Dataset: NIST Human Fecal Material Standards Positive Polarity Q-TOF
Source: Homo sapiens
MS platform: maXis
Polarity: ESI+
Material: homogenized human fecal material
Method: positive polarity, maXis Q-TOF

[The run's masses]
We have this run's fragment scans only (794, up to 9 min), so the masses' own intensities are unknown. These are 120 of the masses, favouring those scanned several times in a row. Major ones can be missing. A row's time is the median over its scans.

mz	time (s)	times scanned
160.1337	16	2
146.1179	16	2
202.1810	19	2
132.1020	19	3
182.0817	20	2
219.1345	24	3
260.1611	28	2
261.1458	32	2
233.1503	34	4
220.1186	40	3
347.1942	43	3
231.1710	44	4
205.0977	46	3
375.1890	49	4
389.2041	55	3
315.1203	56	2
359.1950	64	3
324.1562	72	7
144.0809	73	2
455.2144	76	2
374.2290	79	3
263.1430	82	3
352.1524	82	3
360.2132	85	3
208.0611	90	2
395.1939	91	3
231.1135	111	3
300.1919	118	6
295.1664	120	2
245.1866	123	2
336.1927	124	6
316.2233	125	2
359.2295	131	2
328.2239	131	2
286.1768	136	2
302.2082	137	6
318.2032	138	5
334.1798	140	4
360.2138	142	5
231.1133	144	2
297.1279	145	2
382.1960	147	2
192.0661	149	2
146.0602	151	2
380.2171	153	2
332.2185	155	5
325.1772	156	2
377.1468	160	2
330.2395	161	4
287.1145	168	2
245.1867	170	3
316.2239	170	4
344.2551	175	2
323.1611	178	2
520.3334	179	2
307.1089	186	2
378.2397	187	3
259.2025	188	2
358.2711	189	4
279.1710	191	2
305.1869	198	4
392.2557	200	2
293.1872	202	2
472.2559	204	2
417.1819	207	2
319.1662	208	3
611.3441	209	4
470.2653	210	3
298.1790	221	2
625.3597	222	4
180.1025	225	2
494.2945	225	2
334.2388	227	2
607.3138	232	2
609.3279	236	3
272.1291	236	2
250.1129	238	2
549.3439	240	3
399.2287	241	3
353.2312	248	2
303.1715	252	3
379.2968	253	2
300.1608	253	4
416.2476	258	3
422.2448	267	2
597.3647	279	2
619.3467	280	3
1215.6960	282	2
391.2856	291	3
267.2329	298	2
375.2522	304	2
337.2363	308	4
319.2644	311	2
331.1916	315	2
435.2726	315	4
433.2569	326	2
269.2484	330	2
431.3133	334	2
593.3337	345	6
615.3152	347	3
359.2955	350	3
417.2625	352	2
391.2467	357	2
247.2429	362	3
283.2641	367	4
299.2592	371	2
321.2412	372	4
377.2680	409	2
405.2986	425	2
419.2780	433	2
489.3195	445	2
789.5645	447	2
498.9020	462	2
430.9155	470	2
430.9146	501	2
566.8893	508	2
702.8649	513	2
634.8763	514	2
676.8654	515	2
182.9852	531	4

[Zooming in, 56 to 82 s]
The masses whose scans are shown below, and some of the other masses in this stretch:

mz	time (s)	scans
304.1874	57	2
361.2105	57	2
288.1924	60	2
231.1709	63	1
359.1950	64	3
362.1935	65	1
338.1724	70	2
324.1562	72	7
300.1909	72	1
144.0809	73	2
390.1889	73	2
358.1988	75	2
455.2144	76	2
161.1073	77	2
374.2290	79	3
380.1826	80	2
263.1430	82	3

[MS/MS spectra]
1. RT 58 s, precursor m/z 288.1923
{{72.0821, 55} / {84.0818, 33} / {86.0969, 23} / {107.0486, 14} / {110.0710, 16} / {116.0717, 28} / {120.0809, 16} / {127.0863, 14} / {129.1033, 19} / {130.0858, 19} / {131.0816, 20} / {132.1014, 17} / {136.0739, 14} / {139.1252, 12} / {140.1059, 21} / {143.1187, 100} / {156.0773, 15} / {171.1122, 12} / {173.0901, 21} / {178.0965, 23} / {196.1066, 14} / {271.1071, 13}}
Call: C13H26N3O4+; most likely C13H25N3O4 as [M+H]+. No structure assigned. A better scan would help confirm this.
Chance of each structure for C13H25N3O4 [M+H]+:
- Gly-Ile-Val, CCC(C)C(NC(=O)CN)C(=O)NC(C(=O)O)C(C)C: 7%
- Gly-Val-Ile, CCC(C)C(NC(=O)C(NC(=O)CN)C(C)C)C(=O)O: 5%
- Gly-Leu-Val, CC(C)CC(NC(=O)CN)C(=O)NC(C(=O)O)C(C)C: 3%
- other: 85%
Fragment ions:
- 171.1122: C8H15N2O2+
- 156.0773: C6H10N3O2+
- 143.1187: C7H15N2O+
- 132.1014: C6H14NO2+
- 131.0816: C5H11N2O2+
- 130.0858: C6H12NO2+
- 129.1033: C6H13N2O+
- 127.0863: C6H11N2O+
- 116.0717: C5H10NO2+
- 110.0710: C5H8N3+
- 107.0486: C7H7O+
- 86.0969: C5H12N+
- 84.0818: C5H10N+

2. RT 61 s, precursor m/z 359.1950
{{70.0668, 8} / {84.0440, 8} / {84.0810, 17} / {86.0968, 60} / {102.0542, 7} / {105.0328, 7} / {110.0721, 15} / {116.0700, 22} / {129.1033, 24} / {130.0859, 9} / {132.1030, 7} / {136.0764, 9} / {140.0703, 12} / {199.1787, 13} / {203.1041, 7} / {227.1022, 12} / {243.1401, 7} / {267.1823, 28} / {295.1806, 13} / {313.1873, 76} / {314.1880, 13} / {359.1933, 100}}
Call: Ranked ion formulas (unconfirmed): C15H27N4O6+ 0.10. Small ions: 136.0764 C8H10NO+, 86.0968 C5H12N+, 84.0810 C5H10N+, 84.0440 C4H6NO+. Commonly read as 86.0968 (leucine or isoleucine immonium), 84.0810 (lysine or pipecolate immonium), though other structures fit.

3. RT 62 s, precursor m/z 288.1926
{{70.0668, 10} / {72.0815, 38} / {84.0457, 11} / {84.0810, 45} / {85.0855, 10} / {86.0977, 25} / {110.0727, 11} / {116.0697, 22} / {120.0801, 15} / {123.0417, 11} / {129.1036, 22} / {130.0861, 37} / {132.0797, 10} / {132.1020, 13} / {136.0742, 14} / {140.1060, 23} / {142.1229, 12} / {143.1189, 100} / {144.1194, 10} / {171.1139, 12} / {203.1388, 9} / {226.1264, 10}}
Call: Ion formula probably C13H26N3O4+.
Chance of each structure for C13H25N3O4 [M+H]+:
- Gly-Ile-Val, CCC(C)C(NC(=O)CN)C(=O)NC(C(=O)O)C(C)C: 14%
- Gly-Leu-Val, CC(C)CC(NC(=O)CN)C(=O)NC(C(=O)O)C(C)C: 8%
- Ala-Val-Val, CC(N)C(=O)NC(C(=O)NC(C(=O)O)C(C)C)C(C)C: 5%
- Gly-Val-Ile, CCC(C)C(NC(=O)C(NC(=O)CN)C(C)C)C(=O)O: 3%
- other: 70%
Fragment ions:
- 203.1388: C9H19N2O3+ (C4H7NO lost)
- 171.1139: C8H15N2O2+
- 143.1189: C7H15N2O+
- 142.1229: C8H16NO+
- 132.1020: C6H14NO2+
- 130.0861: C6H12NO2+
- 84.0810: C5H10N+
- 72.0815: C4H10N+

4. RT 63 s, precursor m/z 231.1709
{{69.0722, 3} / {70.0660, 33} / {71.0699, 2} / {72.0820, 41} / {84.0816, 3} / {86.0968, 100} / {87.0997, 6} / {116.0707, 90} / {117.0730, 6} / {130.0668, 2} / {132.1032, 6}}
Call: Tentatively H-Ile-Val-OH, CCC(C)C(N)C(=O)NC(C(=O)O)C(C)C or a related isomer (C11H22N2O3, [M+H]+).
Chance of each structure for C11H22N2O3 [M+H]+:
- H-Ile-Val-OH, CCC(C)C(N)C(=O)NC(C(=O)O)C(C)C: 11%
- Leucylvaline, CC(C)CC(N)C(=O)NC(C(=O)O)C(C)C: 9%
- other: 80%
Fragment ions:
- 116.0707: C5H10NO2+
- 86.0968: C5H12N+
- 70.0660: C4H8N+

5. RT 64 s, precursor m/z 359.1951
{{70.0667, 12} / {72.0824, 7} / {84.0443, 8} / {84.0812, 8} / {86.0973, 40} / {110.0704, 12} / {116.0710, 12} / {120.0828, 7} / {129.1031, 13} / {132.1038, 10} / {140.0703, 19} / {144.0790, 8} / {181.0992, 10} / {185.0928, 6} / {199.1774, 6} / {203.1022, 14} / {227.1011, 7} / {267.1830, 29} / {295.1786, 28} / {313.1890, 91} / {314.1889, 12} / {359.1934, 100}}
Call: Neutral losses: CH2O2 to 313.1890, CH2O2 + H2O to 295.1786. Small ions: 129.1031 C6H13N2O+, 116.0710 C5H10NO2+, 84.0812 C5H10N+, 84.0443 C4H6NO+.

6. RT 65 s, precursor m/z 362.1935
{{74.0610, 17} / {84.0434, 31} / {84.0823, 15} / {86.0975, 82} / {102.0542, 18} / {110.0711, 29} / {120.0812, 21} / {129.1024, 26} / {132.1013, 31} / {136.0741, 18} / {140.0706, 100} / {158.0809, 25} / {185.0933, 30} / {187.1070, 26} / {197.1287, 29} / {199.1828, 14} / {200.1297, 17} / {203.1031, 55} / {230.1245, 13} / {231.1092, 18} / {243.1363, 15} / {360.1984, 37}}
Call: C15H28N3O7+; most likely C15H27N3O7 as [M+H]+. No structure assigned. A better scan would help confirm this.
Fragment ions:
- 243.1363: C14H17N3O+•
- 203.1031: C8H15N2O4+
- 197.1287: C10H17N2O2+
- 185.0933: C8H13N2O3+
- 158.0809: C7H12NO3+
- 140.0706: C7H10NO2+
- 132.1013: C6H14NO2+
- 129.1024: C6H13N2O+
- 110.0711: C5H8N3+
- 102.0542: C4H8NO2+
- 86.0975: C5H12N+
- 74.0610: C3H8NO+

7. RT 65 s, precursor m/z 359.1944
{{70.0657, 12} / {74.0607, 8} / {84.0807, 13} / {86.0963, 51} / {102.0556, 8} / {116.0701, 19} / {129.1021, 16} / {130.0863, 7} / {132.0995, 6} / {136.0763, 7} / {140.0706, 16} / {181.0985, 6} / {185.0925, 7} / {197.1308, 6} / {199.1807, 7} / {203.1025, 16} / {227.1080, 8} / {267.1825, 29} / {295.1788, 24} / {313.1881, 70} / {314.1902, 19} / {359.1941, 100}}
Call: Neutral losses: CH2O2 to 313.1881, CH2O2 + H2O to 295.1788. Small ions: 140.0706 C7H10NO2+, 136.0763 C8H10NO+, 130.0863 C6H12NO2+, 102.0556 C4H8NO2+, 86.0963 C5H12N+, 84.0807 C5H10N+, 74.0607 C3H8NO+, 70.0657 C4H8N+. Commonly read as 86.0963 (leucine or isoleucine immonium), 84.0807 (lysine or pipecolate immonium), 70.0657 (proline immonium), though other structures fit.

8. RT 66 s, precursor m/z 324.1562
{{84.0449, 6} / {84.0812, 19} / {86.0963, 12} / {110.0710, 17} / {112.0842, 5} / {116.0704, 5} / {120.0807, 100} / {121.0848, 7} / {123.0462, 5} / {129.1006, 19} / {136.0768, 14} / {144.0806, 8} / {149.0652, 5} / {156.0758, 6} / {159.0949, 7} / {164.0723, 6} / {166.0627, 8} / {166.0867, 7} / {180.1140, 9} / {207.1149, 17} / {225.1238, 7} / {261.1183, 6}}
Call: Ion formula probably C15H22N3O5+.
Chance of each structure for C15H21N3O5 [M+H]+:
- Ser-Ala-Phe, CC(NC(=O)C(N)CO)C(=O)NC(Cc1ccccc1)C(=O)O: 14%
- Phe-Ser-Ala, CC(NC(=O)C(CO)NC(=O)C(N)Cc1ccccc1)C(=O)O: 7%
- Ala-Ser-Phe, CC(N)C(=O)NC(CO)C(=O)NC(Cc1ccccc1)C(=O)O: 6%
- Ala-Phe-Ser, CC(N)C(=O)NC(Cc1ccccc1)C(=O)NC(CO)C(=O)O: 5%
- Ser-Phe-Ala, CC(NC(=O)C(Cc1ccccc1)NC(=O)C(N)CO)C(=O)O: 5%
- other: 63%
Fragment ions:
- 225.1238: C11H17N2O3+ (C4H5NO2 lost)
- 180.1140: C9H14N3O+
- 166.0867: C9H12NO2+
- 144.0806: C10H10N+
- 136.0768: C8H10NO+
- 116.0704: C5H10NO2+
- 110.0710: C5H8N3+
- 86.0963: C5H12N+
- 84.0812: C5H10N+
- 84.0449: C4H6NO+

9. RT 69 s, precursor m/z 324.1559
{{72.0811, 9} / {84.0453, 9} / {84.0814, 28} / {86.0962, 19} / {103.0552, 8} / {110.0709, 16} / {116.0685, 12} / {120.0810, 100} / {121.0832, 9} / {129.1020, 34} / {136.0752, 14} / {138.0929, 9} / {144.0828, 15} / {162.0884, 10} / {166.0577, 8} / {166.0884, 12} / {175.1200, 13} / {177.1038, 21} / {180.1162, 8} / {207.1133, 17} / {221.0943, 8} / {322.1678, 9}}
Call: Ion formula probably C15H22N3O5+.
Chance of each structure for C15H21N3O5 [M+H]+:
- Ser-Ala-Phe, CC(NC(=O)C(N)CO)C(=O)NC(Cc1ccccc1)C(=O)O: 10%
- Gly-Phe-Thr, CC(O)C(NC(=O)C(Cc1ccccc1)NC(=O)CN)C(=O)O: 8%
- Ser-Phe-Ala, CC(NC(=O)C(Cc1ccccc1)NC(=O)C(N)CO)C(=O)O: 6%
- Ala-Ser-Phe, CC(N)C(=O)NC(CO)C(=O)NC(Cc1ccccc1)C(=O)O: 6%
- Ala-Phe-Ser, CC(N)C(=O)NC(Cc1ccccc1)C(=O)NC(CO)C(=O)O: 5%
- other: 65%
Fragment ions:
- 207.1133: C11H15N2O2+
- 162.0884: C5H12N3O3+
- 136.0752: C8H10NO+
- 129.1020: C6H13N2O+
- 110.0709: C5H8N3+
- 103.0552: C8H7+
- 86.0962: C5H12N+
- 84.0814: C5H10N+
- 84.0453: C4H6NO+
- 72.0811: C4H10N+

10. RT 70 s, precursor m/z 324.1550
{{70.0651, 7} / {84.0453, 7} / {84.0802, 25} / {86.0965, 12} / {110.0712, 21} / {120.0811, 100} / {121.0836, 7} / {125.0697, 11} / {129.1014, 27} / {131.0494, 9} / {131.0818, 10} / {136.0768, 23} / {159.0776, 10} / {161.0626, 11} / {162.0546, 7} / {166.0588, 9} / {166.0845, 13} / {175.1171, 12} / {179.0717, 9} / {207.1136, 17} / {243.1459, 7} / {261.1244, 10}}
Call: Tentatively Ala-Phe-Ser, CC(N)C(=O)NC(Cc1ccccc1)C(=O)NC(CO)C(=O)O or a related isomer (C15H21N3O5, [M+H]+).
Fragment ions:
- 261.1244: C14H17N2O3+ (CH5NO2 lost)
- 207.1136: C11H15N2O2+
- 162.0546: C9H8NO2+
- 159.0776: C6H11N2O3+
- 136.0768: C8H10NO+
- 131.0818: C5H11N2O2+
- 131.0494: C9H7O+
- 110.0712: C5H8N3+
- 86.0965: C5H12N+
- 84.0802: C5H10N+
- 84.0453: C4H6NO+
- 70.0651: C4H8N+

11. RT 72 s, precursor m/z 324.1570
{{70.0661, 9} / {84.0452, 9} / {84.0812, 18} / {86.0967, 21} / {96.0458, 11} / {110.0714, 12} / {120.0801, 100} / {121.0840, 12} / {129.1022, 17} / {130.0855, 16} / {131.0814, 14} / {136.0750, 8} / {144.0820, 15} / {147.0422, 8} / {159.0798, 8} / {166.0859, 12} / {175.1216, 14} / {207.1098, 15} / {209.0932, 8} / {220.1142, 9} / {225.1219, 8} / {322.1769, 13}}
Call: Tentatively Ser-Ala-Phe, CC(NC(=O)C(N)CO)C(=O)NC(Cc1ccccc1)C(=O)O or a related isomer (C15H21N3O5, [M+H]+). A better scan would help confirm this.
Chance of each structure for C15H21N3O5 [M+H]+:
- Ser-Ala-Phe, CC(NC(=O)C(N)CO)C(=O)NC(Cc1ccccc1)C(=O)O: 11%
- Ala-Ser-Phe, CC(N)C(=O)NC(CO)C(=O)NC(Cc1ccccc1)C(=O)O: 5%
- other: 84%
Fragment ions:
- 209.0932: C10H13N2O3+
- 166.0859: C9H12NO2+
- 144.0820: C10H10N+
- 136.0750: C8H10NO+
- 131.0814: C5H11N2O2+
- 129.1022: C6H13N2O+
- 110.0714: C5H8N3+
- 86.0967: C5H12N+
- 84.0812: C5H10N+
- 84.0452: C4H6NO+
- 70.0661: C4H8N+

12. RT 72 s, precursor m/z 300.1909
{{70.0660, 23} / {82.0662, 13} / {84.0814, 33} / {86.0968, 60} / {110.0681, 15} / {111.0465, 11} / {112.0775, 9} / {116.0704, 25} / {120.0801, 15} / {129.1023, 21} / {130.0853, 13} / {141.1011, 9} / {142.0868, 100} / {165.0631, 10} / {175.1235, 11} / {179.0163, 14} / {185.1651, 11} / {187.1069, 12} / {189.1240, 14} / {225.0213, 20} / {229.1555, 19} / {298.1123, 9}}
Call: Small ions: 142.0868 C7H12NO2+, 129.1023 C6H13N2O+, 116.0704 C5H10NO2+, 86.0968 C5H12N+, 84.0814 C5H10N+. Commonly read as 86.0968 (leucine or isoleucine immonium), 84.0814 (lysine or pipecolate immonium), though other structures fit.

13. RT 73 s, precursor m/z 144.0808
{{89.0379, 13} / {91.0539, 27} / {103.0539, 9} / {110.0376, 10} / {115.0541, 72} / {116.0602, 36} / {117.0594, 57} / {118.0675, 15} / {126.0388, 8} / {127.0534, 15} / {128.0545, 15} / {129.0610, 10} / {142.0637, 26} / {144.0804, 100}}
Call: Ion formula probably C10H10N+. A better scan would help confirm this.

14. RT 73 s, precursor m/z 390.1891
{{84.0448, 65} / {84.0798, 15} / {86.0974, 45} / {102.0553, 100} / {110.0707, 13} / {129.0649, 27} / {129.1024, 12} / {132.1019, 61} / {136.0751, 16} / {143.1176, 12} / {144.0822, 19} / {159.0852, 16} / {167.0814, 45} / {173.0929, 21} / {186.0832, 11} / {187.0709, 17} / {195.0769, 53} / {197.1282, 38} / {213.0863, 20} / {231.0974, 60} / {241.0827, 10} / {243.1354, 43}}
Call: Tentatively Glu-Glu-Ile, CCC(C)C(NC(=O)C(CCC(=O)O)NC(=O)C(N)CCC(=O)O)C(=O)O or a related isomer (C16H27N3O8, [M+H]+).
Fragment ions:
- 243.1354: C11H19N2O4+
- 241.0827: C10H13N2O5+
- 231.0974: C9H15N2O5+
- 197.1282: C10H17N2O2+
- 195.0769: C9H11N2O3+
- 187.0709: C7H11N2O4+
- 173.0929: C7H13N2O3+
- 167.0814: C8H11N2O2+
- 143.1176: C7H15N2O+
- 136.0751: C8H10NO+
- 132.1019: C6H14NO2+
- 129.1024: C6H13N2O+
- 110.0707: C5H8N3+
- 102.0553: C4H8NO2+
- 86.0974: C5H12N+
- 84.0448: C4H6NO+

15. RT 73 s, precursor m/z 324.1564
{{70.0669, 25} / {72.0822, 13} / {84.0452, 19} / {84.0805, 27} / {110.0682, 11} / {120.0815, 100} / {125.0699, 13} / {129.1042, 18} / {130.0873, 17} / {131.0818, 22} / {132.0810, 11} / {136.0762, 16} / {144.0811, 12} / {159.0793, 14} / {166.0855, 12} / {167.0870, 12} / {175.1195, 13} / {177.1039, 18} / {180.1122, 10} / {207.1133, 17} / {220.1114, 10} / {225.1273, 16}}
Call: Ion formula probably C15H22N3O5+.
Chance of each structure for C15H21N3O5 [M+H]+:
- Ser-Ala-Phe, CC(NC(=O)C(N)CO)C(=O)NC(Cc1ccccc1)C(=O)O: 22%
- Ala-Ser-Phe, CC(N)C(=O)NC(CO)C(=O)NC(Cc1ccccc1)C(=O)O: 7%
- Gly-Thr-Phe, CC(O)C(NC(=O)CN)C(=O)NC(Cc1ccccc1)C(=O)O: 6%
- Thr-Gly-Phe, CC(O)C(N)C(=O)NCC(=O)NC(Cc1ccccc1)C(=O)O: 6%
- other: 59%
Fragment ions:
- 225.1273: C14H15N3+•
- 207.1133: C11H15N2O2+
- 159.0793: C9H9N3+•
- 144.0811: C10H10N+
- 136.0762: C8H10NO+
- 132.0810: C9H10N+
- 131.0818: C5H11N2O2+
- 130.0873: C6H12NO2+
- 84.0805: C5H10N+
- 84.0452: C4H6NO+

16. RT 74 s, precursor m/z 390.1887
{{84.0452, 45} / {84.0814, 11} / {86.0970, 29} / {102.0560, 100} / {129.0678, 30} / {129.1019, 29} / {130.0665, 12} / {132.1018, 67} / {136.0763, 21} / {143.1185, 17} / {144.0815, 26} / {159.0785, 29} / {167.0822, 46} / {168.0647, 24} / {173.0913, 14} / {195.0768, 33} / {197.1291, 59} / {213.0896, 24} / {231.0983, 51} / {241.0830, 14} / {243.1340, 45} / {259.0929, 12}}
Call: Tentatively Glu-Glu-Ile, CCC(C)C(NC(=O)C(CCC(=O)O)NC(=O)C(N)CCC(=O)O)C(=O)O or a related isomer (C16H27N3O8, [M+H]+).
Fragment ions:
- 259.0929: C10H15N2O6+
- 243.1340: C11H19N2O4+
- 241.0830: C10H13N2O5+
- 231.0983: C9H15N2O5+
- 213.0896: C12H11N3O+•
- 197.1291: C10H17N2O2+
- 195.0768: C9H11N2O3+
- 167.0822: C8H11N2O2+
- 159.0785: C9H9N3+•
- 144.0815: C10H10N+
- 143.1185: C7H15N2O+
- 136.0763: C8H10NO+
- 132.1018: C6H14NO2+
- 129.1019: C6H13N2O+
- 102.0560: C4H8NO2+
- 86.0970: C5H12N+
- 84.0814: C5H10N+
- 84.0452: C4H6NO+

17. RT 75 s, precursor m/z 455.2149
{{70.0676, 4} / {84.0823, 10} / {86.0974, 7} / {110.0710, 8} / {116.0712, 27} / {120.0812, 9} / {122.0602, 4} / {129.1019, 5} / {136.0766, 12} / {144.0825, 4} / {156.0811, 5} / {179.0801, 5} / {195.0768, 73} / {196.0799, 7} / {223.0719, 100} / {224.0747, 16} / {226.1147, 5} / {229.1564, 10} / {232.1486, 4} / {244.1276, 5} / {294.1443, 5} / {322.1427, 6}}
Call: Ion formula probably C20H31N4O8+. This spectrum alone may not be enough to confirm it.
Fragment ions:
- 294.1443: C14H20N3O4+
- 223.0719: C10H11N2O4+
- 195.0768: C9H11N2O3+
- 156.0811: C11H10N+
- 136.0766: C8H10NO+
- 129.1019: C6H13N2O+
- 122.0602: C7H8NO+
- 116.0712: C5H10NO2+
- 110.0710: C5H8N3+
- 86.0974: C5H12N+

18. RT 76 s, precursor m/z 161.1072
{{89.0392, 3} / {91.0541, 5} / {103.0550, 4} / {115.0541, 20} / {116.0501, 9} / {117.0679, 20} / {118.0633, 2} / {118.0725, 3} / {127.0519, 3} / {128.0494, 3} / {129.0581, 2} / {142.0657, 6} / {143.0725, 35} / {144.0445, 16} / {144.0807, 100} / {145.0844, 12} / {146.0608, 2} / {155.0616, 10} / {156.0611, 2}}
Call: Likely Tryptamine, NCCc1c[nH]c2ccccc12 (C10H12N2, [M+H]+). Likely class: Indoles and derivatives.
Chance of each structure for C10H12N2 [M+H]+:
- Tryptamine, NCCc1c[nH]c2ccccc12: 82%
- other: 18%
Fragment ions:
- 144.0807: C10H10N+ (NH3 lost)
- 143.0725: C10H9N+•
- 116.0501: C8H6N+ (C2H7N lost)
- 115.0541: C9H7+ (CH6N2 lost)
- 91.0541: C7H7+ (C3H6N2 lost)

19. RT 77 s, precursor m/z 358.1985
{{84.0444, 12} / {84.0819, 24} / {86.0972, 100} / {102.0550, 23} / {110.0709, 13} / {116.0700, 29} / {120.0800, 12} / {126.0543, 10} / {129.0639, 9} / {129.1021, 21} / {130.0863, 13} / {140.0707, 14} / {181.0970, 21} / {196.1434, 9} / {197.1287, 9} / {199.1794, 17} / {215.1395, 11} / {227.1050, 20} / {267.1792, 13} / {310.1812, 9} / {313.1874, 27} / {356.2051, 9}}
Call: C16H28N3O6+; most likely C16H27N3O6 as [M+H]+. No structure assigned. A better scan would help confirm this.
Fragment ions:
- 227.1050: C13H13N3O+•
- 215.1395: C10H19N2O3+
- 197.1287: C10H17N2O2+
- 181.0970: C9H13N2O2+
- 140.0707: C7H10NO2+
- 130.0863: C6H12NO2+
- 129.1021: C6H13N2O+
- 126.0543: C6H8NO2+
- 116.0700: C5H10NO2+
- 110.0709: C5H8N3+
- 102.0550: C4H8NO2+
- 86.0972: C5H12N+
- 84.0819: C5H10N+
- 84.0444: C4H6NO+

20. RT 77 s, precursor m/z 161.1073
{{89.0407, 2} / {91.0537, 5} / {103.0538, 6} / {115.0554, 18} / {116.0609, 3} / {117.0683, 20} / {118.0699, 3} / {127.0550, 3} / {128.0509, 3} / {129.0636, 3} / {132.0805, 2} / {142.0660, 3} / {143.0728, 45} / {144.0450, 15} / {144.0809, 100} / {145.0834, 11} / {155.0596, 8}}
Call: Likely Tryptamine, NCCc1c[nH]c2ccccc12 (C10H12N2, [M+H]+). Likely class: Indoles and derivatives.
Chance of each structure for C10H12N2 [M+H]+:
- Tryptamine, NCCc1c[nH]c2ccccc12: 83%
- other: 17%
Fragment ions:
- 144.0809: C10H10N+ (NH3 lost)
- 143.0728: C10H9N+•
- 103.0538: C8H7+ (C2H6N2 lost)
- 91.0537: C7H7+ (C3H6N2 lost)

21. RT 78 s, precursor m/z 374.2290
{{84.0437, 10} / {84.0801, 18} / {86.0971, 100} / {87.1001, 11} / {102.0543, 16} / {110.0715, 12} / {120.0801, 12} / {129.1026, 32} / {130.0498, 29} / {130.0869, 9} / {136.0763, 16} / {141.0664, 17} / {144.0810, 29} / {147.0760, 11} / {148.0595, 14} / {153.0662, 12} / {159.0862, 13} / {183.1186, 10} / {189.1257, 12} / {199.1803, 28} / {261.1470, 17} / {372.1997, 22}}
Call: Ion formula probably C17H32N3O6+.
Chance of each structure for C17H31N3O6 [M+H]+:
- Leu-Leu-Glu, CC(C)CC(N)C(=O)NC(CC(C)C)C(=O)NC(CCC(=O)O)C(=O)O: 20%
- Ile-Ile-Glu, CCC(C)C(N)C(=O)NC(C(=O)NC(CCC(=O)O)C(=O)O)C(C)CC: 8%
- Leu-Ile-Glu, CCC(C)C(NC(=O)C(N)CC(C)C)C(=O)NC(CCC(=O)O)C(=O)O: 6%
- Ile-Leu-Glu, CCC(C)C(N)C(=O)NC(CC(C)C)C(=O)NC(CCC(=O)O)C(=O)O: 4%
- other: 62%
Fragment ions:
- 261.1470: C14H19N3O2+•
- 199.1803: C11H23N2O+
- 189.1257: C11H15N3+•
- 153.0662: C7H9N2O2+
- 147.0760: C5H11N2O3+
- 144.0810: C10H10N+
- 141.0664: C6H9N2O2+
- 136.0763: C8H10NO+
- 130.0869: C6H12NO2+
- 130.0498: C5H8NO3+
- 129.1026: C6H13N2O+
- 110.0715: C5H8N3+
- 102.0543: C4H8NO2+
- 86.0971: C5H12N+
- 84.0801: C5H10N+
- 84.0437: C4H6NO+

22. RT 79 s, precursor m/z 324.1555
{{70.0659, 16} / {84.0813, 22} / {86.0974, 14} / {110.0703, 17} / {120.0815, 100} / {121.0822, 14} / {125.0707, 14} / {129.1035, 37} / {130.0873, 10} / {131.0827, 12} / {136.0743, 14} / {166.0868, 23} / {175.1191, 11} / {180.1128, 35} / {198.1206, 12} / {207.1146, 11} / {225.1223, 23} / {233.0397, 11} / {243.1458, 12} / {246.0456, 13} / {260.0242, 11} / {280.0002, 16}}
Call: Tentatively Ser-Ala-Phe, CC(NC(=O)C(N)CO)C(=O)NC(Cc1ccccc1)C(=O)O or a related isomer (C15H21N3O5, [M+H]+). A better scan would help confirm this.
Chance of each structure for C15H21N3O5 [M+H]+:
- Ser-Ala-Phe, CC(NC(=O)C(N)CO)C(=O)NC(Cc1ccccc1)C(=O)O: 11%
- Ala-Ser-Phe, CC(N)C(=O)NC(CO)C(=O)NC(Cc1ccccc1)C(=O)O: 5%
- other: 84%
Fragment ions:
- 180.1128: C9H14N3O+
- 166.0868: C9H12NO2+
- 131.0827: C5H11N2O2+
- 130.0873: C6H12NO2+
- 125.0707: C6H9N2O+
- 86.0974: C5H12N+
- 84.0813: C5H10N+
- 70.0659: C4H8N+

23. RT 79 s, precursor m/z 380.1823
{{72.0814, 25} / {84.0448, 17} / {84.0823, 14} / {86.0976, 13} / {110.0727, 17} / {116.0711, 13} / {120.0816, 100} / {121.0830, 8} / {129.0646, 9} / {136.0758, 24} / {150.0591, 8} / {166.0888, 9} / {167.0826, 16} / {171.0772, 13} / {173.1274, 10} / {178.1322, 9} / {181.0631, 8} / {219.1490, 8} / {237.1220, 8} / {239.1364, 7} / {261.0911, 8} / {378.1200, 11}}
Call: C18H26N3O6+; most likely C18H25N3O6 as [M+H]+. No structure assigned.
Chance of each structure for C18H25N3O6 [M+H]+:
- Val-Phe-Asp, CC(C)C(N)C(=O)NC(Cc1ccccc1)C(=O)NC(CC(=O)O)C(=O)O: 14%
- other: 86%
Fragment ions:
- 219.1490: C13H19N2O+
- 171.0772: C7H11N2O3+
- 167.0826: C8H11N2O2+
- 136.0758: C8H10NO+
- 116.0711: C5H10NO2+
- 84.0448: C4H6NO+
- 72.0814: C4H10N+

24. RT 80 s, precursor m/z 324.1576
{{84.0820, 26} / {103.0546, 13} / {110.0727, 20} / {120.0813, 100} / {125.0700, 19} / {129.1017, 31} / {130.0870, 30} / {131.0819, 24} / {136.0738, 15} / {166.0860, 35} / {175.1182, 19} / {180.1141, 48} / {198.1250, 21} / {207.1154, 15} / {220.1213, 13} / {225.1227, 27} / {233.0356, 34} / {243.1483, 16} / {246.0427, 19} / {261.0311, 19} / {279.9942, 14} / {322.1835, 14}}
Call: Tentatively Ser-Ala-Phe, CC(NC(=O)C(N)CO)C(=O)NC(Cc1ccccc1)C(=O)O or a related isomer (C15H21N3O5, [M+H]+).
Chance of each structure for C15H21N3O5 [M+H]+:
- Ser-Ala-Phe, CC(NC(=O)C(N)CO)C(=O)NC(Cc1ccccc1)C(=O)O: 7%
- Ala-Ser-Phe, CC(N)C(=O)NC(CO)C(=O)NC(Cc1ccccc1)C(=O)O: 5%
- other: 88%
Fragment ions:
- 220.1213: C12H16N2O2+•
- 180.1141: C9H14N3O+
- 166.0860: C9H12NO2+
- 131.0819: C5H11N2O2+
- 130.0870: C6H12NO2+
- 129.1017: C6H13N2O+
- 103.0546: C8H7+

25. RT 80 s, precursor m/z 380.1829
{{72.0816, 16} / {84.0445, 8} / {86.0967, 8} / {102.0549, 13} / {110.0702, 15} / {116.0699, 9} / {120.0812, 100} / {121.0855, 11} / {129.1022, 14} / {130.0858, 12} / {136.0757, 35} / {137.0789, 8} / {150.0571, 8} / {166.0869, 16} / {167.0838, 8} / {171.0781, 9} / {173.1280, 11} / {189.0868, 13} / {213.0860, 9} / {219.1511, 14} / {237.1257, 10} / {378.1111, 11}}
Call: C18H26N3O6+; most likely C18H25N3O6 as [M+H]+. No structure assigned.
Chance of each structure for C18H25N3O6 [M+H]+:
- Val-Phe-Asp, CC(C)C(N)C(=O)NC(Cc1ccccc1)C(=O)NC(CC(=O)O)C(=O)O: 20%
- other: 80%
Fragment ions:
- 237.1257: C15H15N3+•
- 189.0868: C7H13N2O4+
- 173.1280: C8H17N2O2+
- 166.0869: C9H12NO2+
- 136.0757: C8H10NO+
- 130.0858: C6H12NO2+
- 129.1022: C6H13N2O+
- 116.0699: C5H10NO2+
- 102.0549: C4H8NO2+
- 86.0967: C5H12N+
- 84.0445: C4H6NO+
- 72.0816: C4H10N+

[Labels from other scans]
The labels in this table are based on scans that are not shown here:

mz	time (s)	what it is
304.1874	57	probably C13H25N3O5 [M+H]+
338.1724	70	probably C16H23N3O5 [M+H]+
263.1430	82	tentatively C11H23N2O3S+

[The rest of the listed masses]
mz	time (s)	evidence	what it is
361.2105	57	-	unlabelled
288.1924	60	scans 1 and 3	probably C13H25N3O4 [M+H]+
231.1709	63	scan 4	tentatively H-Ile-Val-OH or an isomer, C11H22N2O3 [M+H]+
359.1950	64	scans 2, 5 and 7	unlabelled
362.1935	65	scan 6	probably C15H27N3O7 [M+H]+
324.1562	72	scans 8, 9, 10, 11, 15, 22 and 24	tentatively Ala-Phe-Ser or an isomer, C15H21N3O5 [M+H]+
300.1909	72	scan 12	unlabelled
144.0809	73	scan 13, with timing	probably [M+H-NH3]+ of the molecule that gives 161.1073 (likely Tryptamine)
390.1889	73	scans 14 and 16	tentatively Glu-Glu-Ile or an isomer, C16H27N3O8 [M+H]+
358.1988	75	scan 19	probably C16H27N3O6 [M+H]+
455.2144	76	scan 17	tentatively C20H31N4O8+
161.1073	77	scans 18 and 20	likely Tryptamine, C10H12N2 [M+H]+
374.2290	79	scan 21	tentatively C17H32N3O6+
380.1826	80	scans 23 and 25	probably C18H25N3O6 [M+H]+

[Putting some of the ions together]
- At 77 s, 2 masses probably come from one molecule, likely Tryptamine (C10H12N2): 161.1073 [M+H]+ and 144.0809 [M+H-NH3]+.